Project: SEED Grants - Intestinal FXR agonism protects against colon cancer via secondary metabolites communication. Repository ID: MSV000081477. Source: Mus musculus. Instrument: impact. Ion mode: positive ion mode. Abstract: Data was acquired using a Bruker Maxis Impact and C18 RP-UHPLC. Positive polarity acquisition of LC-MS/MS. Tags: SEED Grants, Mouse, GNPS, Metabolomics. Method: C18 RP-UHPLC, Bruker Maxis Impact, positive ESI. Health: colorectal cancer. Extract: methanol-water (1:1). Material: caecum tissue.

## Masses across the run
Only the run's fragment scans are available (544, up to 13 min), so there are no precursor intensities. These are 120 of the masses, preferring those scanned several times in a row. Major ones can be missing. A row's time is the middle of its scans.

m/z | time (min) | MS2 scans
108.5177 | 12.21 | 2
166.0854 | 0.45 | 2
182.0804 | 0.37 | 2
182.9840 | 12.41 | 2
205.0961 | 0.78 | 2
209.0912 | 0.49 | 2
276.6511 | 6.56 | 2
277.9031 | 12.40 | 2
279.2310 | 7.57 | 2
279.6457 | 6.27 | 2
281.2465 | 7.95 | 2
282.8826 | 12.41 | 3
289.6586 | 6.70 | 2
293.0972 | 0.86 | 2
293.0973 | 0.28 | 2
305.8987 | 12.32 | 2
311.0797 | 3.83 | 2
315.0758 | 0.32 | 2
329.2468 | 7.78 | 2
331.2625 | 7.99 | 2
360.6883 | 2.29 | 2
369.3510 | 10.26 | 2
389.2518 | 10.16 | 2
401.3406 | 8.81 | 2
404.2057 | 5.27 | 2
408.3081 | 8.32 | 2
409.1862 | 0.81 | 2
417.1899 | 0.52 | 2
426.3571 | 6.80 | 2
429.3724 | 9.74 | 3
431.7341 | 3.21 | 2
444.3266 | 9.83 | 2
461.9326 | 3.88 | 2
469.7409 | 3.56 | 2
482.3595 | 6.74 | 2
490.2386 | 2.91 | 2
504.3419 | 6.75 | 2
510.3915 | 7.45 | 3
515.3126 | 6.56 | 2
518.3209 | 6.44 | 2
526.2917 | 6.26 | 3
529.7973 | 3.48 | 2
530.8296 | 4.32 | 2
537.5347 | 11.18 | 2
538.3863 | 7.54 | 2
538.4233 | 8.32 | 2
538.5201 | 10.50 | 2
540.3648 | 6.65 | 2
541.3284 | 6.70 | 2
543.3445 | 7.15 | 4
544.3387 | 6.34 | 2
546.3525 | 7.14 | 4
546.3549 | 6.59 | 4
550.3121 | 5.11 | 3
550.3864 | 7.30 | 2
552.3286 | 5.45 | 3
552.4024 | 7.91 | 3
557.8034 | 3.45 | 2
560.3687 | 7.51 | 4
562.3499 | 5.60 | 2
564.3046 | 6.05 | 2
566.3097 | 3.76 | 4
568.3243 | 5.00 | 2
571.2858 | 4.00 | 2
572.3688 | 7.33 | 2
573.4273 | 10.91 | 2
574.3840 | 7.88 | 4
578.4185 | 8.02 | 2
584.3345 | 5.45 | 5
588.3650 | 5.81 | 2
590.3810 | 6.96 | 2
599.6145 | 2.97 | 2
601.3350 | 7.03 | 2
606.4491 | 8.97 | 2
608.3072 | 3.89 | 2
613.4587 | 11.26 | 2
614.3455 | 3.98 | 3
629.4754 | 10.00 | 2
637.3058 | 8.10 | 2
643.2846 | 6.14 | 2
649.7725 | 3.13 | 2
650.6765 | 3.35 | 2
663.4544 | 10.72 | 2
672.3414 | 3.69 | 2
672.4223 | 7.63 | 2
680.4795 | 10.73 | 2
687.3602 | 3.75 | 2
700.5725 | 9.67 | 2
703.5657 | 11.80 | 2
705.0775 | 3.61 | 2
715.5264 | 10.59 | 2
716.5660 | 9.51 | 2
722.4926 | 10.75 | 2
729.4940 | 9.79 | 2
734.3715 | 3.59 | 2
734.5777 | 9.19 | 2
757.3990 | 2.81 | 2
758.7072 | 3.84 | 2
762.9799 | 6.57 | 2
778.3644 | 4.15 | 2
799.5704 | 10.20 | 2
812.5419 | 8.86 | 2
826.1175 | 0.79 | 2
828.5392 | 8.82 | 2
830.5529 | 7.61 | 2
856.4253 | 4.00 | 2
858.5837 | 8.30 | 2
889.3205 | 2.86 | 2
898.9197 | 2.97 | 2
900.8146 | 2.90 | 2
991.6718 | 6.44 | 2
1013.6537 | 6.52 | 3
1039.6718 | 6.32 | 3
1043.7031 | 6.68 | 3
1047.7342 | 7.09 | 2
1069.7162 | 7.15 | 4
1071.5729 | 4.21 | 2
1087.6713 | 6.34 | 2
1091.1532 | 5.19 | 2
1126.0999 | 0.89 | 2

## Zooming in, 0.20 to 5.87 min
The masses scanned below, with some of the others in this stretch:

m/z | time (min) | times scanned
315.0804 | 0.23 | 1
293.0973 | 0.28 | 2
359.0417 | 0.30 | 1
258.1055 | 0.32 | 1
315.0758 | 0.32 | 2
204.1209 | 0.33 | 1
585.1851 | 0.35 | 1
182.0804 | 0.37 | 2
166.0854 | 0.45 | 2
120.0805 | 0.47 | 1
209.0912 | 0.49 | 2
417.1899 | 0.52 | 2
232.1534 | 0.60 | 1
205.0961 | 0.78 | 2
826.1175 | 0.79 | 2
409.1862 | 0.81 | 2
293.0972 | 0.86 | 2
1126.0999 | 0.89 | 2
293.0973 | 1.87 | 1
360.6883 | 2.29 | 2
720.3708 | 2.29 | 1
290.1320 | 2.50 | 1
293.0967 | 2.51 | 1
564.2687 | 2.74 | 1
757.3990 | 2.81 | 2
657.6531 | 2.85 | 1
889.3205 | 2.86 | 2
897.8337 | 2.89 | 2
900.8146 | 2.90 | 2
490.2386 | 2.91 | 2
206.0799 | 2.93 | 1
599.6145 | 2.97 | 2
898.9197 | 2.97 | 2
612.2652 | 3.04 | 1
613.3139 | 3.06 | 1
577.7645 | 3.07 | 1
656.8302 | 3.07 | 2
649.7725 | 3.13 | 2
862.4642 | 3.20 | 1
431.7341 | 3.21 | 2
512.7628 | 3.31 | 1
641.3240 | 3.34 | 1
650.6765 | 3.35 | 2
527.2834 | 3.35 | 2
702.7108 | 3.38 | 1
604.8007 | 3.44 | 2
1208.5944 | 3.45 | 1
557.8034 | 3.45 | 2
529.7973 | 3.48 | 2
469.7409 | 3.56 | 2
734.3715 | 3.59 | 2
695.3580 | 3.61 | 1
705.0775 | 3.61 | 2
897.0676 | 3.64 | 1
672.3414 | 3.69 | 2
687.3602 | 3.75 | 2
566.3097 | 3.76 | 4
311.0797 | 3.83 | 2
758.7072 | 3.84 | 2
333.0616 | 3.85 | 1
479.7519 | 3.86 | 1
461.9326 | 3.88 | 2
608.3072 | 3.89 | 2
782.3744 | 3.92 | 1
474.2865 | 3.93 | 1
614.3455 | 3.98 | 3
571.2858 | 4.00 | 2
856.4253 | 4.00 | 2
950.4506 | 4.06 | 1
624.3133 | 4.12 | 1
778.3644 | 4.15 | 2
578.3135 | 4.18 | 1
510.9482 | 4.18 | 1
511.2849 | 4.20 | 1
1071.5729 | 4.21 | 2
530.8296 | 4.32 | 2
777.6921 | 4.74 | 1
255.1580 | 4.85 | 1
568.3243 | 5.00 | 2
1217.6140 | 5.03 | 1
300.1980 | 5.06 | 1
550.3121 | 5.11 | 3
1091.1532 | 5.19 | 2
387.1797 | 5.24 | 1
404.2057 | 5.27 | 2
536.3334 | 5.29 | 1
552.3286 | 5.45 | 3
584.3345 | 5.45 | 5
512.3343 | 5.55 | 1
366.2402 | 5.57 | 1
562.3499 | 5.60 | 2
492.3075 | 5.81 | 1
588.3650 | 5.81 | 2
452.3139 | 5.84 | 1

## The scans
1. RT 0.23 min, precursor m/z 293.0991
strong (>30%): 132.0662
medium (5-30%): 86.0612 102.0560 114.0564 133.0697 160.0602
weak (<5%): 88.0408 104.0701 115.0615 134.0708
Neutral formula C10H16N2O8 ([M+H]+); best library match EDTA, SMILES O=C(O)CN(CCN(CC(=O)O)CC(=O)O)CC(=O)O.
Fragment ions: 160.0602: C6H10NO4+ (piece *CCN(CC(=O)O)CC(=O)O); 104.0701: C4H10NO2+

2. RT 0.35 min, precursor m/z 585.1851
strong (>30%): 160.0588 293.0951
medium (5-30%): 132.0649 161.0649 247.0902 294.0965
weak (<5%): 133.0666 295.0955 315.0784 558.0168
Appears at about the same time as scan 1, and the two masses fit one molecule, C10H16N2O8, as [M+H]+ there and [2M+H]+ here. The ion is then C20H33N4O16+.
Fragment ions: 132.0649: C5H10NO3+

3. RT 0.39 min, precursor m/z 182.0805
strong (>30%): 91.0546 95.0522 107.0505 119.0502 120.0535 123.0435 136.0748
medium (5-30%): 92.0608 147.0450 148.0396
[M+H]+ of C9H11NO3, probably Tyrosine, NC(Cc1ccc(O)cc1)C(=O)O. (p = 0.83). Likely class: Carboxylic acids and derivatives. A better scan would help confirm this.
Fragment ions: 148.0396: C8H6NO2+; 136.0748: C8H10NO+ tyrosine immonium; 123.0435: C7H7O2+ (C2H5NO lost); 91.0546: C7H7+ benzyl/tropylium
Candidates for C9H11NO3 [M+H]+, with the chance of each: Tyrosine, NC(Cc1ccc(O)cc1)C(=O)O (83%); other (17%)

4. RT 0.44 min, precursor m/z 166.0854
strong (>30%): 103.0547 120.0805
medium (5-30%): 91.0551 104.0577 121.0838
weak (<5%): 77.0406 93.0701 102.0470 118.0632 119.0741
Tentatively Phenylalanine, NC(Cc1ccccc1)C(=O)O (C9H11NO2, [M+H]+). (p = 0.67).
Fragment ions: 120.0805: C8H10N+ (CH2O2 lost); 103.0547: C8H7+ (CH5NO2 lost); 93.0701: C7H9+ (C2H3NO2 lost)
Candidates for C9H11NO2 [M+H]+, with the chance of each: Phenylalanine, NC(Cc1ccccc1)C(=O)O (67%); other (33%)

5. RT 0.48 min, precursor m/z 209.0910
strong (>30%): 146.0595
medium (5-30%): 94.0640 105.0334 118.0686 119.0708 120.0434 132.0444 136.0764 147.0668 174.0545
Formula C10H12N2O3, ion [M+H]+. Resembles Kynurenine (Nc1ccccc1C(=O)CC(N)C(=O)O) but not peak for peak; possibly an isomer. Compound class: Organooxygen compounds.
Fragment ions: 174.0545: C10H8NO2+ (H2O + NH3 lost); 147.0668: C9H9NO+•; 146.0595: C9H8NO+ (CH5NO2 lost); 132.0444: C8H6NO+ (C2H7NO2 lost); 120.0434: C7H6NO+ (C3H7NO2 lost); 94.0640: C6H8N+

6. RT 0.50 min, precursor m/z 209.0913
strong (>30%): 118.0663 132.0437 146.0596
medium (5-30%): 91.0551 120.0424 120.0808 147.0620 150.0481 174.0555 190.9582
Tentatively Kynurenine, Nc1ccccc1C(=O)CC(N)C(=O)O (C10H12N2O3, [M+H]+). The call may need more than this one scan. (p = 0.53).
Fragment ions: 174.0555: C10H8NO2+ (H2O + NH3 lost); 146.0596: C9H8NO+ (CH5NO2 lost); 132.0437: C8H6NO+ (C2H7NO2 lost); 120.0808: C8H10N+ (C2H3NO3 lost)
Candidates for C10H12N2O3 [M+H]+, with the chance of each: Kynurenine, Nc1ccccc1C(=O)CC(N)C(=O)O (53%); other (47%)

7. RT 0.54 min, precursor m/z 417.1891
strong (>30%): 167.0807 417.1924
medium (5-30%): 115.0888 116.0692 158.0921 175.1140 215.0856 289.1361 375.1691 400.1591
Formula: undetermined. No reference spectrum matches.

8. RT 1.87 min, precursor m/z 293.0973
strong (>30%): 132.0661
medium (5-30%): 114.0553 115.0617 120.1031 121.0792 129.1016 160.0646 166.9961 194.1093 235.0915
Tentatively EDTA, O=C(O)CN(CCN(CC(=O)O)CC(=O)O)CC(=O)O (C10H16N2O8, [M+H]+). (p = 0.64). Likely class: Carboxylic acids and derivatives.
Fragment ions: 235.0915: C8H15N2O6+ (C2H2O2 lost); 132.0661: C5H10NO3+; 129.1016: C6H13N2O+; 114.0553: C5H8NO2+
Candidates for C10H16N2O8 [M+H]+, with the chance of each: EDTA, O=C(O)CN(CCN(CC(=O)O)CC(=O)O)CC(=O)O (64%); other (36%)

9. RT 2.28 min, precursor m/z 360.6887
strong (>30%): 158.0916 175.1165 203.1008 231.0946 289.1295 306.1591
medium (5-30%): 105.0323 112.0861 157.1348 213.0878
Low-mass fragments fit 158.0916 C6H12N3O2+, 112.0861 C5H10N3+. Formula: undetermined. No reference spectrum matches.

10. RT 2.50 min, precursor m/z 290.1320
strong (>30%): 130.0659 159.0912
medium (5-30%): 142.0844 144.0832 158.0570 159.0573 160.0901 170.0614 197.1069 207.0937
Low-mass fragments fit 159.0912 C10H11N2+. Commonly read as 159.0912 (tryptophan immonium), though other structures fit. Formula: undetermined. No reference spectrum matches.

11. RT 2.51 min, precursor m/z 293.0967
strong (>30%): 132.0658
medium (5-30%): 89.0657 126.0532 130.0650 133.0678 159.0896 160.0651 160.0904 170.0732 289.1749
Tentatively EDTA, O=C(O)CN(CCN(CC(=O)O)CC(=O)O)CC(=O)O (C10H16N2O8, [M+H]+). (p = 0.58). Likely class: Carboxylic acids and derivatives.
Fragment ions: 132.0658: C5H10NO3+; 130.0650: C9H8N+
Candidates for C10H16N2O8 [M+H]+, with the chance of each: EDTA, O=C(O)CN(CCN(CC(=O)O)CC(=O)O)CC(=O)O (58%); other (42%)

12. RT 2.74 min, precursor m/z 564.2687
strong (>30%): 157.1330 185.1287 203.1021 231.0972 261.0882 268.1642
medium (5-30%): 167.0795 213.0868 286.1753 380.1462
Likely formula C23H41N5O9S ([M+H]+, ion C23H42N5O9S+). (p = 0.98). Likely class: Carboxylic acids and derivatives.
Fragment ions: 380.1462: C14H26N3O7S+; 286.1753: C13H24N3O4+; 268.1642: C13H22N3O3+; 231.0972: C9H15N2O5+; 213.0868: C9H13N2O4+; 203.1021: C8H15N2O4+; 185.1287: C9H17N2O2+; 167.0795: C6H9N5O+•; 157.1330: C8H17N2O+

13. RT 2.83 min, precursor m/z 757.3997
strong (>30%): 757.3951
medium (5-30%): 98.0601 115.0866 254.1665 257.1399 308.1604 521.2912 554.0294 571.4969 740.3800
Best ion formula, uncertain: C35H53N10O9+. A better scan would help confirm this.

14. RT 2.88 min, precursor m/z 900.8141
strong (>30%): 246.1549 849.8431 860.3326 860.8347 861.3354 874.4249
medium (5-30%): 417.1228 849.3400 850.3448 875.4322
Formula: undetermined. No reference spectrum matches.

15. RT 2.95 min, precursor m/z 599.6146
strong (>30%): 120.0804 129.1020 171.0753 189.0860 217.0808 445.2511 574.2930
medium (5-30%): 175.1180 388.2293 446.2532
Low-mass fragments fit 171.0753 C7H11N2O3+, 129.1020 C6H13N2O+, 120.0804 C8H10N+. Commonly read as 120.0804 (phenylalanine immonium), though other structures fit. Formula: undetermined. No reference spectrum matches.

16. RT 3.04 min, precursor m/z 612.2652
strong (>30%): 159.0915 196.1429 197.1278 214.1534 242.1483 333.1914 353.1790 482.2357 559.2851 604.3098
Low-mass fragments fit 159.0915 C10H11N2+. Commonly read as 159.0915 (tryptophan immonium), though other structures fit. Formula: undetermined. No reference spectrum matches.

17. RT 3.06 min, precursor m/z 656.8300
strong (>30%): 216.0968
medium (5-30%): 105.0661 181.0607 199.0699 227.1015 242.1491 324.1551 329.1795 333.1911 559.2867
Formula: undetermined. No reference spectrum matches.

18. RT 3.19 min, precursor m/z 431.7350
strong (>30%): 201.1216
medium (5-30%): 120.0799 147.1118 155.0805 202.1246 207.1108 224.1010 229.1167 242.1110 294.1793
Low-mass fragments fit 147.1118 C6H15N2O2+, 120.0799 C8H10N+. Formula: undetermined. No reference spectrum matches.

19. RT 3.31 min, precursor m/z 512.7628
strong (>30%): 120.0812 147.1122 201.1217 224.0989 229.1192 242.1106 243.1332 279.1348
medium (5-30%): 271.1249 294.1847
Low-mass fragments fit 147.1122 C6H15N2O2+, 120.0812 C8H10N+. Commonly read as 120.0812 (phenylalanine immonium), though other structures fit. Formula: undetermined. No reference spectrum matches.

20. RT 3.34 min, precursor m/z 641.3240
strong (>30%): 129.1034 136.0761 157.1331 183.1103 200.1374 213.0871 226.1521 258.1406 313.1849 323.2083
Low-mass fragments fit 136.0761 C8H10NO+. Commonly read as 136.0761 (tyrosine immonium), though other structures fit. Formula: undetermined. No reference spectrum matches.

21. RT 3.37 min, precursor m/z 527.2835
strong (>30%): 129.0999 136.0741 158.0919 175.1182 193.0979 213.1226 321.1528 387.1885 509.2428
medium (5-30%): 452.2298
[M+Na]+ of C26H40N4O6; a weak lead is CCC(C)C(NC(=O)C1CCCN1C(=O)C(NC(=O)C(N)Cc1ccc(O)cc1)C(C)CC)C(=O)O or something close to it. This ion alone may not settle the call. (p = 0.52).
Fragment ions: 321.1528: C13H22N4NaO4+; 213.1226: C10H17N2O3+; 175.1182: C6H15N4O2+; 158.0919: C6H12N3O2+; 136.0741: C6H8N4+•

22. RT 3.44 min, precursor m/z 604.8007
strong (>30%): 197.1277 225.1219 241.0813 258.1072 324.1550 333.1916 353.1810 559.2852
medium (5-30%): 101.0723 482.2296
Formula: undetermined. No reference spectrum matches.

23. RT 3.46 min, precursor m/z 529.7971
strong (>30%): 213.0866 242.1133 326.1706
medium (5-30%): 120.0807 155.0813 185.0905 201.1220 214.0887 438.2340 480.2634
Low-mass fragments fit 120.0807 C8H10N+. Commonly read as 120.0807 (phenylalanine immonium), though other structures fit. Formula: undetermined. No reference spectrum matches.

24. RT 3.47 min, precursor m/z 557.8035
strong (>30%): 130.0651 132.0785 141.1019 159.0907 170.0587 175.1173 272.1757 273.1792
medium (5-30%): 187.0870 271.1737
Low-mass fragments fit 159.0907 C10H11N2+, 130.0651 C9H8N+. Commonly read as 159.0907 (tryptophan immonium), 130.0651 (indole methylene), though other structures fit. Formula: undetermined. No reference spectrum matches.

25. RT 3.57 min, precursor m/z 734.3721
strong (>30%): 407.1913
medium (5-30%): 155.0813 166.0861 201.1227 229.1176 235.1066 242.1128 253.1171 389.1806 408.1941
Best ion formula, uncertain: C34H52N7O11+. (p = 0.59).
Fragment ions: 253.1171: C12H17N2O4+; 235.1066: C12H15N2O3+; 201.1227: C9H17N2O3+; 166.0861: C9H12NO2+; 155.0813: C7H11N2O2+

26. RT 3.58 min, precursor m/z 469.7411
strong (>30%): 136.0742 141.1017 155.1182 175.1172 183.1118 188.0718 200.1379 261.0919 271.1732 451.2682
Low-mass fragments fit 155.1182 C8H15N2O+. Formula: undetermined. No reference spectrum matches.

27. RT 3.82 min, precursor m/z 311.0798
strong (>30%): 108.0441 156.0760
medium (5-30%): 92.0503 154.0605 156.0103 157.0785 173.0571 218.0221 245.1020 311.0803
[M+H]+ of C12H14N4O4S, probably Sulfadimethoxine, COc1cc(NS(=O)(=O)c2ccc(N)cc2)nc(OC)n1. (p = 0.78). Likely class: Benzene and substituted derivatives.
Fragment ions: 311.0803: precursor; 245.1020: C12H13N4O2+ (H2O2S lost); 218.0221: C6H8N3O4S+ (piece *S(=O)(=O)Nc1cc(OC)nc(OC)n1); 173.0571: C9H7N3O+•; 156.0760: C6H10N3O2+ (piece *Nc1cc(OC)nc(OC)n1); 156.0103: C6H6NO2S+ (piece *S(=O)(=O)c1ccc(N)cc1); 154.0605: C6H8N3O2+ (piece *Nc1cc(OC)nc(OC)n1); 108.0441: C6H6NO+
Candidates for C12H14N4O4S [M+H]+, with the chance of each: Sulfadimethoxine, COc1cc(NS(=O)(=O)c2ccc(N)cc2)nc(OC)n1 (78%); sulphamoprine, COc1cc(OC)nc(NS(=O)(=O)c2ccc(N)cc2)n1 (9%); Sulfadoxine, COc1ncnc(NS(=O)(=O)c2ccc(N)cc2)c1OC (5%); other (8%)

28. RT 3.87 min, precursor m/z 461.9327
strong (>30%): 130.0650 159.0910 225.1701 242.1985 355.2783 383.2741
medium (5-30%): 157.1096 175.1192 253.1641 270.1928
Low-mass fragments fit 159.0910 C10H11N2+, 130.0650 C9H8N+. Commonly read as 159.0910 (tryptophan immonium), 130.0650 (indole methylene), though other structures fit. Formula: undetermined. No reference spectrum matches.

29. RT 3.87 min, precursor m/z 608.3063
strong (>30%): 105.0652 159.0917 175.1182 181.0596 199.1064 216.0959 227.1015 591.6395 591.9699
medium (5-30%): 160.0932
Low-mass fragments fit 105.0652 C3H9N2O2+. Formula: undetermined. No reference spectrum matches.

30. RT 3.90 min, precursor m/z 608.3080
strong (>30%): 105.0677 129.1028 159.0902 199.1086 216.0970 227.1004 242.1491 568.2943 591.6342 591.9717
Low-mass fragments fit 129.1028 C6H13N2O+. Formula: undetermined. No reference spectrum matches.

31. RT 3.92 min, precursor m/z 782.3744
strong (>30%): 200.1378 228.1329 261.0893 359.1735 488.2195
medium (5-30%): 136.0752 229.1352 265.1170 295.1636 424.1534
Likely formula C35H55N7O11S ([M+H]+, ion C35H56N7O11S+). (p = 0.97). Likely class: Carboxylic acids and derivatives.
Fragment ions: 488.2195: C25H34N3O5S+; 295.1636: C15H23N2O4+; 265.1170: C13H17N2O4+; 228.1329: C10H18N3O3+; 136.0752: C8H10NO+

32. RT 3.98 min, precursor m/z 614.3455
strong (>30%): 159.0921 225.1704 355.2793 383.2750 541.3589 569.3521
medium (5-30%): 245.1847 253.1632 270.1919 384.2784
Formula: undetermined. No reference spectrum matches.

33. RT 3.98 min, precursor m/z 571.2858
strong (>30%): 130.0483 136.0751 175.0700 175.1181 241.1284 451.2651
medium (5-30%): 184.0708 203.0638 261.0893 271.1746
Formula: undetermined. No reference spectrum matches.

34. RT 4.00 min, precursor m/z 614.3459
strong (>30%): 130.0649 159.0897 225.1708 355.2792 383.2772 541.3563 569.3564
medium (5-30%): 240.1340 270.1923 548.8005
Low-mass fragments fit 130.0649 C9H8N+. Commonly read as 130.0649 (indole methylene), though other structures fit. Formula: undetermined. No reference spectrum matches.

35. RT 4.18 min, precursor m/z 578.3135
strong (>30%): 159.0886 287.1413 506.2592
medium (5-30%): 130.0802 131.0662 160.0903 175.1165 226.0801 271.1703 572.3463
Likely formula C29H49NO7S ([M+Na]+, ion C29H49NNaO7S+). This ion alone may not settle the call. (p = 0.72)

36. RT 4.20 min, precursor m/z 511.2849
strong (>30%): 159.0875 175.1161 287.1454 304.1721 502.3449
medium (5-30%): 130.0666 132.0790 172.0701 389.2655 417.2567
Formula: undetermined. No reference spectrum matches.

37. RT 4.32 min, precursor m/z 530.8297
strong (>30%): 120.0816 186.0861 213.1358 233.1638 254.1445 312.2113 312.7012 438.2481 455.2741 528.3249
Formula: undetermined. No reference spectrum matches.

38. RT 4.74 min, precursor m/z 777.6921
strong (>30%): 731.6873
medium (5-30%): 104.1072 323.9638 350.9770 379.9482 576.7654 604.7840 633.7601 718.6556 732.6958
Ion formula C47H94NaO6+; adduct and structure open. (p = 0.92). Likely class: Carboxylic acids and derivatives.
Fragment ions: 731.6873: C46H92NaO4+ (CH2O2 lost)

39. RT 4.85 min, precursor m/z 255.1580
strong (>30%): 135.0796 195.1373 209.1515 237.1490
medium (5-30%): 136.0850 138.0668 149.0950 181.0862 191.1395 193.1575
Ion formula C14H23O4+; adduct and structure open. (p = 0.95).
Fragment ions: 237.1490: C14H21O3+ (H2O lost); 195.1373: C12H19O2+ (C2H4O2 lost); 193.1575: C13H21O+ (CH2O3 lost); 181.0862: C10H13O3+ (C4H10O lost); 149.0950: C10H13O+; 138.0668: C8H10O2+•; 135.0796: C9H11O+

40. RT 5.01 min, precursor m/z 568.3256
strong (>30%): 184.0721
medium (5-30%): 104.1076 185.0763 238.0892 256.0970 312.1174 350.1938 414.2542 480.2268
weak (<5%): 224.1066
Likely formula C26H50NO10P ([M+H]+, ion C26H51NO10P+). (p = 0.76). Likely class: Glycerophospholipids.
Fragment ions: 256.0970: C15H14NO3+; 224.1066: C15H14NO+; 184.0721: C5H15NO4P+; 104.1076: C5H14NO+
Candidates for C26H50NO10P [M+H]+, with the chance of each: CCCCCC(C=CC=CCCCCCCCC(=O)OC(COO)COP(=O)([O-])OCC[N+](C)(C)C)OO (in silico) (4%); CCCCCC=CC=CC(CCCCCCCC(=O)OC(COO)COP(=O)([O-])OCC[N+](C)(C)C)OO (in silico) (4%); CCCCCC(C=CC=CCCCCCCCC(=O)OCC(COP(=O)([O-])OCC[N+](C)(C)C)OO)OO (in silico) (3%); other (89%)

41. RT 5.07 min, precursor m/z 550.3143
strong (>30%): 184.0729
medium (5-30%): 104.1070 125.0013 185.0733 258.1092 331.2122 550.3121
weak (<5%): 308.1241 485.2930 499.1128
Best ion formula, uncertain: C26H49NO9P+. (p = 0.76). Likely class: Glycerophospholipids.
Fragment ions: 550.3121: precursor; 331.2122: C17H31O6+; 308.1241: C12H23NO6P+; 258.1092: C8H21NO6P+; 184.0729: C5H15NO4P+; 104.1070: C5H14NO+

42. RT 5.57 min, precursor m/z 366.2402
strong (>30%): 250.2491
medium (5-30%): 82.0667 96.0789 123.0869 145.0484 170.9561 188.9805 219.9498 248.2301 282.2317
Ion formula C17H37NO5P+; adduct and structure open.

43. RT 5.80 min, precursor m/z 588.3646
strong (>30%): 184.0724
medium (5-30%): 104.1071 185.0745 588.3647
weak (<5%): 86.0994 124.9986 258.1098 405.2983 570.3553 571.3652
[M+H]+ of PC 22:3, C30H54NO8P. (p = 0.92).
Fragment ions: 588.3647: precursor; 570.3553: C30H53NO7P+ (H2O lost); 184.0724: C5H15NO4P+; 104.1071: C5H14NO+

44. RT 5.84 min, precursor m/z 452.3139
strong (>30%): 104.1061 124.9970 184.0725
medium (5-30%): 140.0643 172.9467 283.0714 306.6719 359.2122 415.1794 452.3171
A weak lead: LPC O-14:1, C22H46NO6P, [M+H]+. (p = 0.60).
Fragment ions: 452.3171: precursor; 184.0725: C5H15NO4P+; 104.1061: C5H14NO+

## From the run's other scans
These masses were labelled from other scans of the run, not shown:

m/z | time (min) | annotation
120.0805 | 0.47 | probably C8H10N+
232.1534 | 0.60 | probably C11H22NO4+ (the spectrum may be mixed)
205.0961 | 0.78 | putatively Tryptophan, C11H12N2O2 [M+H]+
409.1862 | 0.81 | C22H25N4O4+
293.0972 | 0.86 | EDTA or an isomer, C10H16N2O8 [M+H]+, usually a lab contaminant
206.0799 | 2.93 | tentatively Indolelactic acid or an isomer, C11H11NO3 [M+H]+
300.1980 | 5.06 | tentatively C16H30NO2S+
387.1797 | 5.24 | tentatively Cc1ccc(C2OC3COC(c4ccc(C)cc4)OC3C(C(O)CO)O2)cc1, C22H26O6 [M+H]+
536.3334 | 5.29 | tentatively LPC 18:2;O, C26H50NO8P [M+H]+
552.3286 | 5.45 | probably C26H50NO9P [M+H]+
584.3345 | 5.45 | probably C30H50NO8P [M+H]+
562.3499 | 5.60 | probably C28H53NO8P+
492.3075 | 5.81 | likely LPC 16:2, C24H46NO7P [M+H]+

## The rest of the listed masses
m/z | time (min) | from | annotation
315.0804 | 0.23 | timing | probably [M+Na]+ of the molecule that gives 293.0973 (putatively EDTA), usually a lab contaminant
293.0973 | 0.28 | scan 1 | putatively EDTA, C10H16N2O8 [M+H]+, usually a lab contaminant
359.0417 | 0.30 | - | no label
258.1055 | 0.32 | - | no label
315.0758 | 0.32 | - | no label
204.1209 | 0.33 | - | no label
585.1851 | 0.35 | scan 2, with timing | probably [2M+H]+ of the molecule that gives 293.0973 (putatively EDTA), usually a lab contaminant
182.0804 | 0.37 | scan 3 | likely Tyrosine, C9H11NO3 [M+H]+
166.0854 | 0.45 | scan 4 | tentatively Phenylalanine, C9H11NO2 [M+H]+
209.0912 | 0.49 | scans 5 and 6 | tentatively Kynurenine or an isomer, C10H12N2O3 [M+H]+
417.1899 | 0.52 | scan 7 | no label
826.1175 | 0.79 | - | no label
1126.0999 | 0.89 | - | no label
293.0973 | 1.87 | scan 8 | tentatively EDTA, C10H16N2O8 [M+H]+, usually a lab contaminant
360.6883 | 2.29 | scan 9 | no label
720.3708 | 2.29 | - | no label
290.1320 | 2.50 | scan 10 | no label
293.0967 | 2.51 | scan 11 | tentatively EDTA, C10H16N2O8 [M+H]+, usually a lab contaminant
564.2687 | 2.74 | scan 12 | probably C23H41N5O9S [M+H]+
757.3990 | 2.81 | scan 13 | tentatively C35H53N10O9+
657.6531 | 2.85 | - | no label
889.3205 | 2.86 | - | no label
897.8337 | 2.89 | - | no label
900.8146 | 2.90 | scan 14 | no label
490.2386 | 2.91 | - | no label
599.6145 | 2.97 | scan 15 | no label
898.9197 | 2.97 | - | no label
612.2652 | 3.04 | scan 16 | no label
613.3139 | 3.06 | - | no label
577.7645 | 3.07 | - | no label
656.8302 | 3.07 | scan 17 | no label
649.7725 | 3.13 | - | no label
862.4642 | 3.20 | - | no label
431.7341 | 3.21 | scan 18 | no label
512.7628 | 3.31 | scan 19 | no label
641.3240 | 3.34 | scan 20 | no label
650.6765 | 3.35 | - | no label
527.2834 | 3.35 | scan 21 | tentatively CCC(C)C(NC(=O)C1CCCN1C(=O)C(NC(=O)C(N)Cc1ccc(O)cc1)C(C)CC)C(=O)O or an isomer, C26H40N4O6 [M+Na]+
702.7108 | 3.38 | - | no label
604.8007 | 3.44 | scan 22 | no label
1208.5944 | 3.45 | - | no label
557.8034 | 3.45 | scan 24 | no label
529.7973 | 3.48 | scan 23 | no label
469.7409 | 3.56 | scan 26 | no label
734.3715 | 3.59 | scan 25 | tentatively C34H52N7O11+
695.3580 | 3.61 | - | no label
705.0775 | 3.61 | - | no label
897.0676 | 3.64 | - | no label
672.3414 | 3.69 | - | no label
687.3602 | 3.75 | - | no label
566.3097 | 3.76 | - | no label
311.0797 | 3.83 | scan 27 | likely Sulfadimethoxine, C12H14N4O4S [M+H]+, often an added standard
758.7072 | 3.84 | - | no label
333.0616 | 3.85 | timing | probably [M+Na]+ of the molecule that gives 311.0797 (likely Sulfadimethoxine), often an added standard
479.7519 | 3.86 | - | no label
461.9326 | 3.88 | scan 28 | no label
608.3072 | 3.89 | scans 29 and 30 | no label
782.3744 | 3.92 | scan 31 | probably C35H55N7O11S [M+H]+
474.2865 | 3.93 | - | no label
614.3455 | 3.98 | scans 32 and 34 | no label
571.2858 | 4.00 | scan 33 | no label
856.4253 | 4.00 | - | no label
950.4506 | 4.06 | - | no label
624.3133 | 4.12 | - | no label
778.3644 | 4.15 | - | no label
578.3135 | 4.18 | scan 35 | probably C29H49NO7S [M+Na]+
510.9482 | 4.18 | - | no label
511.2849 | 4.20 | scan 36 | no label
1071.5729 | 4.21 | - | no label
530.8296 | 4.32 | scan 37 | no label
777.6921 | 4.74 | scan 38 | C47H94NaO6+
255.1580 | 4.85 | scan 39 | C14H23O4+
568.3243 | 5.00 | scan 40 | probably C26H50NO10P [M+H]+
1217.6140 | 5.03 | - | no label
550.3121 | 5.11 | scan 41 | tentatively C26H49NO9P+
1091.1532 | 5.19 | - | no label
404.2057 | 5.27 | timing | probably [M+NH4]+ of the molecule that gives 387.1797 (C22H26O6)
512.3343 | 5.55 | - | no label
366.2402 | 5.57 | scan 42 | probably C17H37NO5P+
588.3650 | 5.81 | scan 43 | PC 22:3, C30H54NO8P [M+H]+
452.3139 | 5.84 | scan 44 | tentatively LPC O-14:1, C22H46NO6P [M+H]+

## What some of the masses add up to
- At 0.28 min, 3 masses probably come from one molecule, putatively EDTA (C10H16N2O8), usually a lab contaminant: 293.0973 [M+H]+, 315.0804 [M+Na]+ and 585.1851 [2M+H]+.
- At 3.83 min, 2 masses probably come from one molecule, likely Sulfadimethoxine (C12H14N4O4S), often an added standard: 311.0797 [M+H]+ and 333.0616 [M+Na]+.
- At 5.24 min, 2 masses probably come from one molecule, tentatively Cc1ccc(C2OC3COC(c4ccc(C)cc4)OC3C(C(O)CO)O2)cc1 (C22H26O6): 387.1797 [M+H]+ and 404.2057 [M+NH4]+.